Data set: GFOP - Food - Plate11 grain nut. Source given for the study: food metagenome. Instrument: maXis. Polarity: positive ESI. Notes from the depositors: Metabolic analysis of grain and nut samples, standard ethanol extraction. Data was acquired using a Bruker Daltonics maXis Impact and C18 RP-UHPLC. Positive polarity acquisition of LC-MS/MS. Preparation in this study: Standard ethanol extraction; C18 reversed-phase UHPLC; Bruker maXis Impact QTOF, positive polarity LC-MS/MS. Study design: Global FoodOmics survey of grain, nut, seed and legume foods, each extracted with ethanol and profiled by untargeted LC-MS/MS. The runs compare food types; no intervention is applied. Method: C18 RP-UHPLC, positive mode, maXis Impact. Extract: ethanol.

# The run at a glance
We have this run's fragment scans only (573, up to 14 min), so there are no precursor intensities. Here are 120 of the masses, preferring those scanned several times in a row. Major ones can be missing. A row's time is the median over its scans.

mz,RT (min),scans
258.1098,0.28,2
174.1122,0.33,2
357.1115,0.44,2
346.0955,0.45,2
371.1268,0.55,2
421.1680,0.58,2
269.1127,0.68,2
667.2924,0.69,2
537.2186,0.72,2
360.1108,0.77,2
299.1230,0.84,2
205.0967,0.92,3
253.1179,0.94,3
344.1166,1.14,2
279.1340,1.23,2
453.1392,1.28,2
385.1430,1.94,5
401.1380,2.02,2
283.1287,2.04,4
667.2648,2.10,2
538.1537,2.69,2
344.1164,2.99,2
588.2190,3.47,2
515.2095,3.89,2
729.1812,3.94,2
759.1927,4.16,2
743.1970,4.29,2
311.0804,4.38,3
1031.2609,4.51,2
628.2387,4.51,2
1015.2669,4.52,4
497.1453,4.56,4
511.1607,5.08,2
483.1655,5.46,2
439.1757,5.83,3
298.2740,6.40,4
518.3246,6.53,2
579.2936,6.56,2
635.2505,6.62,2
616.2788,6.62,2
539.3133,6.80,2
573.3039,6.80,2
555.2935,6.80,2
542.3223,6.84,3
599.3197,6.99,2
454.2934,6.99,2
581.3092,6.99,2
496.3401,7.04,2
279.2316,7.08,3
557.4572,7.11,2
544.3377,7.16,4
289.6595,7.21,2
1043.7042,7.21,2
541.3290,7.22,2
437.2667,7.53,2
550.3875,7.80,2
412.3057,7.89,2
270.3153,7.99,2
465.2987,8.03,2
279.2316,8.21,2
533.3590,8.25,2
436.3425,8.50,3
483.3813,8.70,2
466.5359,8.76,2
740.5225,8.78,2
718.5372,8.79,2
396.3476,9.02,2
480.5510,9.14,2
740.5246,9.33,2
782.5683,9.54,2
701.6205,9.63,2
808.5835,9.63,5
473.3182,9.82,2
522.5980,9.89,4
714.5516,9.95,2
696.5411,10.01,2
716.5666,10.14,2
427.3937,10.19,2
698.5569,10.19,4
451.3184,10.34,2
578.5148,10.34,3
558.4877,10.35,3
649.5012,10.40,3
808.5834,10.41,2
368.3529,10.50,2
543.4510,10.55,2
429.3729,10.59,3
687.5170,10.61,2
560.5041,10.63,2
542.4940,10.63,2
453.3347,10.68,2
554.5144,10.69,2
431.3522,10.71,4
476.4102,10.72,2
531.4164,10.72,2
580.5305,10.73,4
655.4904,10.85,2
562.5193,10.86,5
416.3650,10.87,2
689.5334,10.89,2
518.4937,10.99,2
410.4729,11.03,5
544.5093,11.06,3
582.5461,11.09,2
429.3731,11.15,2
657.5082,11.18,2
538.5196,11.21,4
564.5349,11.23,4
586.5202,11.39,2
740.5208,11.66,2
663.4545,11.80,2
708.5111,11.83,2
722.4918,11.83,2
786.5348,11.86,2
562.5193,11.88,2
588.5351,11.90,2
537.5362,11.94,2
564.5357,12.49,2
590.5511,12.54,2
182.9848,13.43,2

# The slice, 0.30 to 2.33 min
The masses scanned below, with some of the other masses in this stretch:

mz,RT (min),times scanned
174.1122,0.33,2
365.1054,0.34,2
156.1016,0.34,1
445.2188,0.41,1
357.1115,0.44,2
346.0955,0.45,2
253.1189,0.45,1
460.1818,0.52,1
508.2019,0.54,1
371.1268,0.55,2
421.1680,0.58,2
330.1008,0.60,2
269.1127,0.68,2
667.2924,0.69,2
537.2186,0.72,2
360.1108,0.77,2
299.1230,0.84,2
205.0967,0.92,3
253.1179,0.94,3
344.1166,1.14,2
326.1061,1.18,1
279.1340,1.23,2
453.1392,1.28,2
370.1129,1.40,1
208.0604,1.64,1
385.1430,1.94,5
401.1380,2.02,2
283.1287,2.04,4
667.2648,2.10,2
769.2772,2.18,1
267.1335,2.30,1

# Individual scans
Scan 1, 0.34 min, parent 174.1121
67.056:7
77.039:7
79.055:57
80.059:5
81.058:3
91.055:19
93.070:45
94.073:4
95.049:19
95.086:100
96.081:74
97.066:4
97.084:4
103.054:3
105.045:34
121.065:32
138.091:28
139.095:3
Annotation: Likely formula C8H15NO3 ([M+H]+, ion C8H16NO3+). Estimated probability 0.98.
Fragment ions:
77.039 C6H5+
91.055 C7H7+
93.070 C7H9+
95.049 C6H7O+
95.086 C7H11+
96.081 C6H10N+
121.065 C8H9O+
138.091 C8H12NO+
Possible structures for C8H15NO3 [M+H]+ (probability):
16% NC(=O)CC1(O)CCC(O)CC1 (in silico)
6% 2-(4-amino-1-hydroxycyclohexyl)acetic acid, NC1CCC(O)(CC(=O)O)CC1
78% other

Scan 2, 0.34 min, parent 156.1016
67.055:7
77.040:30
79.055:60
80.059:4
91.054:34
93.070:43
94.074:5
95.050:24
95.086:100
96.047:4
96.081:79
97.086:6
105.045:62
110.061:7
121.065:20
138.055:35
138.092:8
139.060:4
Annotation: Appears at about the same time as scan 1, and the two masses fit one molecule, C8H15NO3, as [M+H]+ there and [M+H-H2O]+ here. So this ion is probably C8H14NO2+.
Fragment ions:
67.055 C5H7+
79.055 C6H7+
91.054 C7H7+
93.070 C7H9+
95.050 C6H7O+
95.086 C7H11+
96.081 C6H10N+
121.065 C8H9O+
Possible structures for C8H13NO2 [M+H]+ (probability):
7% C=C1CC(C(=O)O)C(N)C1C
6% 4-[pyrrolidin-2-one-5-yl]-Butan-2-one, CC(=O)CCC1CCC(=O)N1
3% (3-methylcyclohex-3-en-1-yl) carbamate, CC1=CCCC(OC(N)=O)C1
84% other

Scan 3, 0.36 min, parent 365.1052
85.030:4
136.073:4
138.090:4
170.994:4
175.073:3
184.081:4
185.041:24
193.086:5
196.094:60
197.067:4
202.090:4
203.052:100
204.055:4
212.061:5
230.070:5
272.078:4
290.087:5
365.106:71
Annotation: The ion is C12H22NaO11+. Estimated probability 0.99.
Fragment ions:
185.041 C6H10NaO5+
193.086 C11H13O3+
203.052 C6H12NaO6+
365.106 precursor

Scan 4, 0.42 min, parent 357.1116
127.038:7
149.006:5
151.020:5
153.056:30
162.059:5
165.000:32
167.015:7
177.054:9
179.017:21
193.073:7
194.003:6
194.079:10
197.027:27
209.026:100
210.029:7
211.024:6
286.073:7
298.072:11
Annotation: Likely formula C15H20N2O6S ([M+H]+, ion C15H21N2O6S+). Estimated probability 0.87.
Fragment ions:
127.038 C6H7O3+
149.006 C8H5OS+
151.020 C8H7OS+
165.000 C8H5O2S+
177.054 C10H9O3+
179.017 C9H7O2S+
197.027 C9H9O3S+
209.026 C10H9O3S+
211.024 C9H7O6+
286.073 C12H16NO5S+

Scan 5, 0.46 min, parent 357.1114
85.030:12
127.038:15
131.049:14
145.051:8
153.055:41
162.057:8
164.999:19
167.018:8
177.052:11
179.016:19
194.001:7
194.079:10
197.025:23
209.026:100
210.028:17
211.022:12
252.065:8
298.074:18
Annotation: Likely formula C15H20N2O6S ([M+H]+, ion C15H21N2O6S+). Estimated probability 0.87.
Fragment ions:
127.038 C6H7O3+
131.049 C9H7O+
153.055 C8H9O3+
179.016 C9H7O2S+
209.026 C10H9O3S+
211.022 C13H7OS+
252.065 C15H10NO3+
298.074 C13H16NO5S+

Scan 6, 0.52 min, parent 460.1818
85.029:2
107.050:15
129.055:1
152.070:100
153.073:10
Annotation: The ion is C20H30NO11+. Estimated probability 0.99.
Fragment ions:
107.050 C7H7O+
152.070 C8H10NO2+

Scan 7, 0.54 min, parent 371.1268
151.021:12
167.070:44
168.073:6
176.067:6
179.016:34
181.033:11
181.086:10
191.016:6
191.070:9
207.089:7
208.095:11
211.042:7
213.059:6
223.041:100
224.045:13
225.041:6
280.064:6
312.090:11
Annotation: Likely formula C16H22N2O6S ([M+H]+, ion C16H23N2O6S+). Estimated probability 0.86.
Fragment ions:
151.021 C8H7OS+
167.070 C9H11O3+
179.016 C9H7O2S+
181.086 C10H13O3+
191.016 C10H7O2S+
191.070 C11H11O3+
211.042 C10H11O3S+
223.041 C11H11O3S+
280.064 C13H14NO4S+
312.090 C14H18NO5S+

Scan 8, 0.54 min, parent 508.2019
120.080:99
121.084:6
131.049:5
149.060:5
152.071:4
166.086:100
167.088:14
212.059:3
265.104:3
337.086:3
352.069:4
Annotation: Formula C24H23F2N9O2 ([M+H]+), rings plus double bonds: 17. No structure assigned.
Fragment ions:
120.080 C8H10N+
149.060 C9H9O2+
166.086 C9H12NO2+

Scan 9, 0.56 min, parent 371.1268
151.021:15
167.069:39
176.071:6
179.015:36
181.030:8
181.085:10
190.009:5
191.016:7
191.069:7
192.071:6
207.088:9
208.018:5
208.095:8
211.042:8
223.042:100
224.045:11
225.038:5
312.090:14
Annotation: Likely formula C16H22N2O6S ([M+H]+, ion C16H23N2O6S+). Estimated probability 0.86.
Fragment ions:
151.021 C8H7OS+
167.069 C9H11O3+
176.071 C10H10NO2+
179.015 C9H7O2S+
191.016 C10H7O2S+
191.069 C11H11O3+
211.042 C10H11O3S+
223.042 C11H11O3S+
225.038 C10H9O6+
312.090 C14H18NO5S+

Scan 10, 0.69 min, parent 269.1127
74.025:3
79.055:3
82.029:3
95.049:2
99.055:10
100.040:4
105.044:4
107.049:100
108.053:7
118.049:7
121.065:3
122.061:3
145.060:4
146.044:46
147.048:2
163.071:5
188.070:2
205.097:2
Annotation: Likely formula C12H16N2O5 ([M+H]+, ion C12H17N2O5+). Estimated probability 0.99. Likely class: Carboxylic acids and derivatives.
Fragment ions:
99.055 C4H7N2O+
100.040 C4H6NO2+
105.044 C6H5N2+
107.049 C7H7O+
118.049 C4H8NO3+
146.044 C5H8NO4+
163.071 C5H11N2O4+

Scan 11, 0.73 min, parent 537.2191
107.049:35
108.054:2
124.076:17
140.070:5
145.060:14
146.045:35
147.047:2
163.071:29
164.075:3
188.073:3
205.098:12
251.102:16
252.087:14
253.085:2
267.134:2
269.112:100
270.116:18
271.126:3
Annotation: Elutes with scan 10, and together they fit one molecule, C12H16N2O5, as [M+H]+ there and [2M+H]+ here. Going by this scan only: Possibly a dimer of the ion at 269.112. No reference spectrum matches. No formula scored well. Fragments with one fitting formula: 145.060 C5H9N2O3+, 124.076 C7H10NO+.

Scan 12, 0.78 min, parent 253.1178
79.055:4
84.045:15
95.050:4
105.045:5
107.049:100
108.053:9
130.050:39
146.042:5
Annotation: [M+H]+ of C12H16N2O4; a weak lead is NC(CCC(=O)NCc1ccccc1O)C(=O)O or something close to it. Estimated probability 0.51. Likely class: Carboxylic acids and derivatives.
Fragment ions:
84.045 C4H6NO+
105.045 C6H5N2+
107.049 C7H7O+
130.050 C5H8NO3+

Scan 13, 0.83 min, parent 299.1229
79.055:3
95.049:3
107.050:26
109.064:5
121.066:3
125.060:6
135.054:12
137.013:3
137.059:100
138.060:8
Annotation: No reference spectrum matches. No formula scored well. Fragments with one fitting formula: 125.060 C7H9O2+, 107.050 C7H7O+.

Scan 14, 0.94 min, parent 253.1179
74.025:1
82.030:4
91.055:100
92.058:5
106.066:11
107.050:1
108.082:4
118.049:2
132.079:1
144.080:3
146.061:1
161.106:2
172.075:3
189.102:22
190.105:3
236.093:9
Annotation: Likely formula C12H16N2O4 ([M+H]+, ion C12H17N2O4+). Estimated probability 0.94. Likely class: Carboxylic acids and derivatives.
Fragment ions:
91.055 C7H7+
106.066 C7H8N+
189.102 C11H13N2O+
Possible structures for C12H16N2O4 [M+H]+ (probability):
18% NC(CC(O)C(=O)NCc1ccccc1)C(=O)O (in silico)
82% other

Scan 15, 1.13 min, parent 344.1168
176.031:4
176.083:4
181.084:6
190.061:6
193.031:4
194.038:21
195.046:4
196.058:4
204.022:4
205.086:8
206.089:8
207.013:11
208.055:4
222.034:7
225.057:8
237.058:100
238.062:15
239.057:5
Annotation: Reads as calcium adduct ion (CaC17H22NO4+). Estimated probability 0.51.

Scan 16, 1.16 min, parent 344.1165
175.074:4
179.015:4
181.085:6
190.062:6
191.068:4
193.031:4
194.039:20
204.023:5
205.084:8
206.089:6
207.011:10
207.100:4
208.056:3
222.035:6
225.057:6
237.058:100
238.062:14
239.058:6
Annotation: Reads as calcium adduct ion (CaC17H22NO4+). Estimated probability 0.51.

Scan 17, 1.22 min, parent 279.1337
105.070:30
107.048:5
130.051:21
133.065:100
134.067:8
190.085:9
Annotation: Ion formula probably C14H19N2O4+. Estimated probability 0.79. Likely class: Carboxylic acids and derivatives.
Fragment ions:
105.070 C8H9+
107.048 C7H7O+
133.065 C9H9O+
190.085 C11H12NO2+
Possible structures for C14H18N2O4 [M+H]+ (probability):
10% NC(=O)CCC(NCC=Cc1ccc(O)cc1)C(=O)O (in silico)
90% other

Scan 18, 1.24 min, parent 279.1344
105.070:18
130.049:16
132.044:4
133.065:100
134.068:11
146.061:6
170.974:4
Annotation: Ion formula probably C14H19N2O4+. Estimated probability 0.79. Likely class: Carboxylic acids and derivatives.
Fragment ions:
105.070 C8H9+
130.049 C5H8NO3+
133.065 C9H9O+
Possible structures for C14H18N2O4 [M+H]+ (probability):
10% NC(=O)CCC(NCC=Cc1ccc(O)cc1)C(=O)O (in silico)
90% other

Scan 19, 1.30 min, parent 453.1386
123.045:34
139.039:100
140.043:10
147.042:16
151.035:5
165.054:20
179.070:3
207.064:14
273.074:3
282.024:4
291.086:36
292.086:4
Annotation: [M+H]+ of C21H24O11; a weak lead is Catechin 7-O-glucopyranoside, OCC1OC(Oc2cc(O)c3c(c2)OC(c2ccc(O)c(O)c2)C(O)C3)C(O)C(O)C1O or something close to it. Estimated probability 0.53. Likely class: Flavonoids.
Fragment ions:
123.045 C7H7O2+
139.039 C7H7O3+
165.054 C9H9O3+
207.064 C11H11O4+
291.086 C15H15O6+
Possible structures for C21H24O11 [M+H]+ (probability):
48% Catechin 7-O-glucopyranoside, OCC1OC(Oc2cc(O)c3c(c2)OC(c2ccc(O)c(O)c2)C(O)C3)C(O)C(O)C1O
17% Catechin-5-O-glucoside, OCC1OC(Oc2cc(O)cc3c2CC(O)C(c2ccc(O)c(O)c2)O3)C(O)C(O)C1O
7% Catechin 4'-O-glucopyranoside, OCC1OC(Oc2ccc(C3Oc4cc(O)cc(O)c4CC3O)cc2O)C(O)C(O)C1O
5% Catechin 3'-glucoside, OCC1OC(Oc2cc(C3Oc4cc(O)cc(O)c4CC3O)ccc2O)C(O)C(O)C1O
23% other

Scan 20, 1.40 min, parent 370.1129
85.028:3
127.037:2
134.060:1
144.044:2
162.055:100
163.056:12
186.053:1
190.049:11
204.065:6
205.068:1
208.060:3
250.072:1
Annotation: Likely formula C16H19NO9 ([M+H]+, ion C16H20NO9+). Estimated probability 0.95.
Fragment ions:
162.055 C9H8NO2+
190.049 C10H8NO3+
204.065 C11H10NO3+

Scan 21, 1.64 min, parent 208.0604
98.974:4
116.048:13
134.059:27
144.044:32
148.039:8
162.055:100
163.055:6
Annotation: Likely formula C10H9NO4 ([M+H]+, ion C10H10NO4+). Estimated probability 1.00. Likely class: Indoles and derivatives.
Fragment ions:
134.059 C8H8NO+
144.044 C9H6NO+
148.039 C8H6NO2+
162.055 C9H8NO2+
Possible structures for C10H9NO4 [M+H]+ (probability):
14% 2-(7-hydroxy-2-oxo-1,3-dihydroindol-3-yl)acetic acid, O=C(O)CC1C(=O)Nc2c(O)cccc21
5% 2-(6-hydroxy-2-oxo-1,3-dihydroindol-3-yl)acetic acid, O=C(O)CC1C(=O)Nc2cc(O)ccc21
3% 2-(5-hydroxy-2-oxo-1,3-dihydroindol-3-yl)acetic acid, O=C(O)CC1C(=O)Nc2ccc(O)cc21 (in silico)
78% other

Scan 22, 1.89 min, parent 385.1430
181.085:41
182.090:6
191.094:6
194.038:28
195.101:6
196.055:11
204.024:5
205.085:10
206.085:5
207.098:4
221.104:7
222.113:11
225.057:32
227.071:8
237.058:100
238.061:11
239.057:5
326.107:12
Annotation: Ion formula probably C17H25N2O6S+. Estimated probability 0.72.
Fragment ions:
181.085 C10H13O3+
195.101 C11H15O3+
196.055 C10H12O2S+•
205.085 C12H13O3+
206.085 C8H16NO3S+
207.098 C7H15N2O5+
222.113 C12H16NO3+
225.057 C11H13O3S+
227.071 C14H11O3+
237.058 C12H13O3S+
326.107 C15H20NO5S+

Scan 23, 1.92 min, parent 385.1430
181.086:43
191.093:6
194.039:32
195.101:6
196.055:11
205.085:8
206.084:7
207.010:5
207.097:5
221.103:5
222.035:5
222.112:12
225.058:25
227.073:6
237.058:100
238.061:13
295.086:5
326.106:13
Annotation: Ion formula probably C17H25N2O6S+. Estimated probability 0.72.
Fragment ions:
181.086 C10H13O3+
194.039 C10H10O2S+•
195.101 C11H15O3+
196.055 C10H12O2S+•
205.085 C12H13O3+
206.084 C8H16NO3S+
207.010 C10H7O3S+
207.097 C7H15N2O5+
222.112 C12H16NO3+
225.058 C11H13O3S+
227.073 C11H15O3S+
237.058 C12H13O3S+
326.106 C15H20NO5S+

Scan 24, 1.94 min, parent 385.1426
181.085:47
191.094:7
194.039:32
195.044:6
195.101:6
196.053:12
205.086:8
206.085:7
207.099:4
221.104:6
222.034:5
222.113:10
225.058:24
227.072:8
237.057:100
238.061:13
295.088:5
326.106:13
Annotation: Ion formula probably C17H25N2O6S+. Estimated probability 0.72.
Fragment ions:
181.085 C10H13O3+
194.039 C10H10O2S+•
195.101 C11H15O3+
205.086 C12H13O3+
206.085 C8H16NO3S+
222.113 C12H16NO3+
225.058 C11H13O3S+
237.057 C12H13O3S+
326.106 C15H20NO5S+

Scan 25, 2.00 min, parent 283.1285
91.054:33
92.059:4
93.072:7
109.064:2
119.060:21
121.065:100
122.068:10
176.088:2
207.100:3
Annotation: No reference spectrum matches. Formula candidates: C13H19N2O5+ 0.82. The first would be C13H18N2O5 as [M+H]+. Assuming C13H19N2O5+: assigned ions: 121.065 C8H9O+, 119.060 C7H7N2+, 91.054 C7H7+.

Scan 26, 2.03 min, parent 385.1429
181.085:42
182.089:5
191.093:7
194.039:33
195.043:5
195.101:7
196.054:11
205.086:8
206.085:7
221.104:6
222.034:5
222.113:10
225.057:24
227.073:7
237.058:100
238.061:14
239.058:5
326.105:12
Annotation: Ion formula probably C17H25N2O6S+. Estimated probability 0.72.
Fragment ions:
181.085 C10H13O3+
194.039 C10H10O2S+•
195.101 C11H15O3+
196.054 C10H12O2S+•
205.086 C12H13O3+
206.085 C8H16NO3S+
222.113 C12H16NO3+
225.057 C11H13O3S+
227.073 C11H15O3S+
237.058 C12H13O3S+
239.058 C8H15O6S+
326.105 C15H20NO5S+

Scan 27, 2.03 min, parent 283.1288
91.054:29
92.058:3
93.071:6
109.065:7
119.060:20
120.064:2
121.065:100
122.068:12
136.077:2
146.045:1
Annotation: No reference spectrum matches. Formula candidates: C13H19N2O5+ 0.80. The first would be C13H18N2O5 as [M+H]+. Assuming C13H19N2O5+: assigned ions: 121.065 C8H9O+, 119.060 C7H7N2+, 109.065 C7H9O+, 91.054 C7H7+.

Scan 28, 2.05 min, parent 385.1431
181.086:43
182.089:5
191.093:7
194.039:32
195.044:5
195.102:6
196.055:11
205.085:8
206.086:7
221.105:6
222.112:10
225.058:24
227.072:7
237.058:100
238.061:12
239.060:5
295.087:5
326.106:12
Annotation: Ion formula probably C17H25N2O6S+. Estimated probability 0.72.
Fragment ions:
181.086 C10H13O3+
194.039 C10H10O2S+•
195.102 C11H15O3+
196.055 C10H12O2S+•
205.085 C12H13O3+
222.112 C12H16NO3+
225.058 C11H13O3S+
227.072 C11H15O3S+
237.058 C12H13O3S+
326.106 C15H20NO5S+

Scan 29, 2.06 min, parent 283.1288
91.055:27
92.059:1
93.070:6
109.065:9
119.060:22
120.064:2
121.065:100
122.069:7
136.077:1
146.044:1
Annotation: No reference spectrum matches. Formula candidates: C13H19N2O5+ 0.90. The first would be C13H18N2O5 as [M+H]+. Assuming C13H19N2O5+: assigned ions: 121.065 C8H9O+, 119.060 C7H7N2+, 109.065 C7H9O+, 93.070 C7H9+, 91.055 C7H7+.

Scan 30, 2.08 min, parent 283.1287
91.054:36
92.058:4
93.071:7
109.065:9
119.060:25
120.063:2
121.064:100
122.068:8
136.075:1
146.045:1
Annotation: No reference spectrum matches. Formula candidates: C13H19N2O5+ 0.90. The first would be C13H18N2O5 as [M+H]+. Assuming C13H19N2O5+: fragment formulas: 121.064 C8H9O+, 119.060 C7H7N2+, 109.065 C7H9O+, 91.054 C7H7+.

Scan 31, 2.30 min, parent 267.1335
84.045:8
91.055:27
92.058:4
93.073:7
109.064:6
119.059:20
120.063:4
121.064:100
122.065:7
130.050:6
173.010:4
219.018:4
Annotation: Likely formula C13H18N2O4 ([M+H]+, ion C13H19N2O4+). Estimated probability 0.92. Likely class: Carboxylic acids and derivatives.
Fragment ions:
84.045 C4H6NO+
91.055 C7H7+
109.064 C7H9O+
121.064 C8H9O+
130.050 C5H8NO3+

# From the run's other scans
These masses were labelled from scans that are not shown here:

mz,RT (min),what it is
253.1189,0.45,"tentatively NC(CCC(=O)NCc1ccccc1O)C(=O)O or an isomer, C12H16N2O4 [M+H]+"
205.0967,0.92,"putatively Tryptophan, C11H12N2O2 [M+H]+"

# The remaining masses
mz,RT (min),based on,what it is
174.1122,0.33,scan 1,probably C8H15NO3 [M+H]+
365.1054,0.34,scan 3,C12H22NaO11+
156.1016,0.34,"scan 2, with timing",probably [M+H-H2O]+ of the molecule that gives 174.1122 (C8H15NO3)
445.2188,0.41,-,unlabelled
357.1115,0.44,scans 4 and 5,probably C15H20N2O6S [M+H]+
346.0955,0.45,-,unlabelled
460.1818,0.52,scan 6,C20H30NO11+
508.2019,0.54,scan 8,probably C24H23F2N9O2 [M+H]+
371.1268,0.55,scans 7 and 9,probably C16H22N2O6S [M+H]+
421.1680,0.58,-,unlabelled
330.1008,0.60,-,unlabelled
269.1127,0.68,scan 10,probably C12H16N2O5 [M+H]+
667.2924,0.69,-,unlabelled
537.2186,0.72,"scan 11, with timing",probably [2M+H]+ of the molecule that gives 269.1127 (C12H16N2O5)
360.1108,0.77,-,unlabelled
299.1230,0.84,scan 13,unlabelled
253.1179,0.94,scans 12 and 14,"tentatively NC(CCC(=O)NCc1ccccc1O)C(=O)O or an isomer, C12H16N2O4 [M+H]+"
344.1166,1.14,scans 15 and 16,probably a calcium adduct ion
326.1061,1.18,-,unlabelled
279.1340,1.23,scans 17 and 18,tentatively C14H19N2O4+
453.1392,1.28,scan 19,"tentatively Catechin 7-O-glucopyranoside or an isomer, C21H24O11 [M+H]+"
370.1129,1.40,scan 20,probably C16H19NO9 [M+H]+
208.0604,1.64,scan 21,probably C10H9NO4 [M+H]+
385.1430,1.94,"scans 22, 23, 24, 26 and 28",tentatively C17H25N2O6S+
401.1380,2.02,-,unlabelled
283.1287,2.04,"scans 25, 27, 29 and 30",unlabelled
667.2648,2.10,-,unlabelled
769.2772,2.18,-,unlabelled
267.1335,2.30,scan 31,probably C13H18N2O4 [M+H]+

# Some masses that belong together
- At 0.33 min, 2 masses probably come from one molecule, C8H15NO3: 174.1122 [M+H]+ and 156.1016 [M+H-H2O]+.
- At 0.68 min, 2 masses probably come from one molecule, C12H16N2O5: 269.1127 [M+H]+ and 537.2186 [2M+H]+.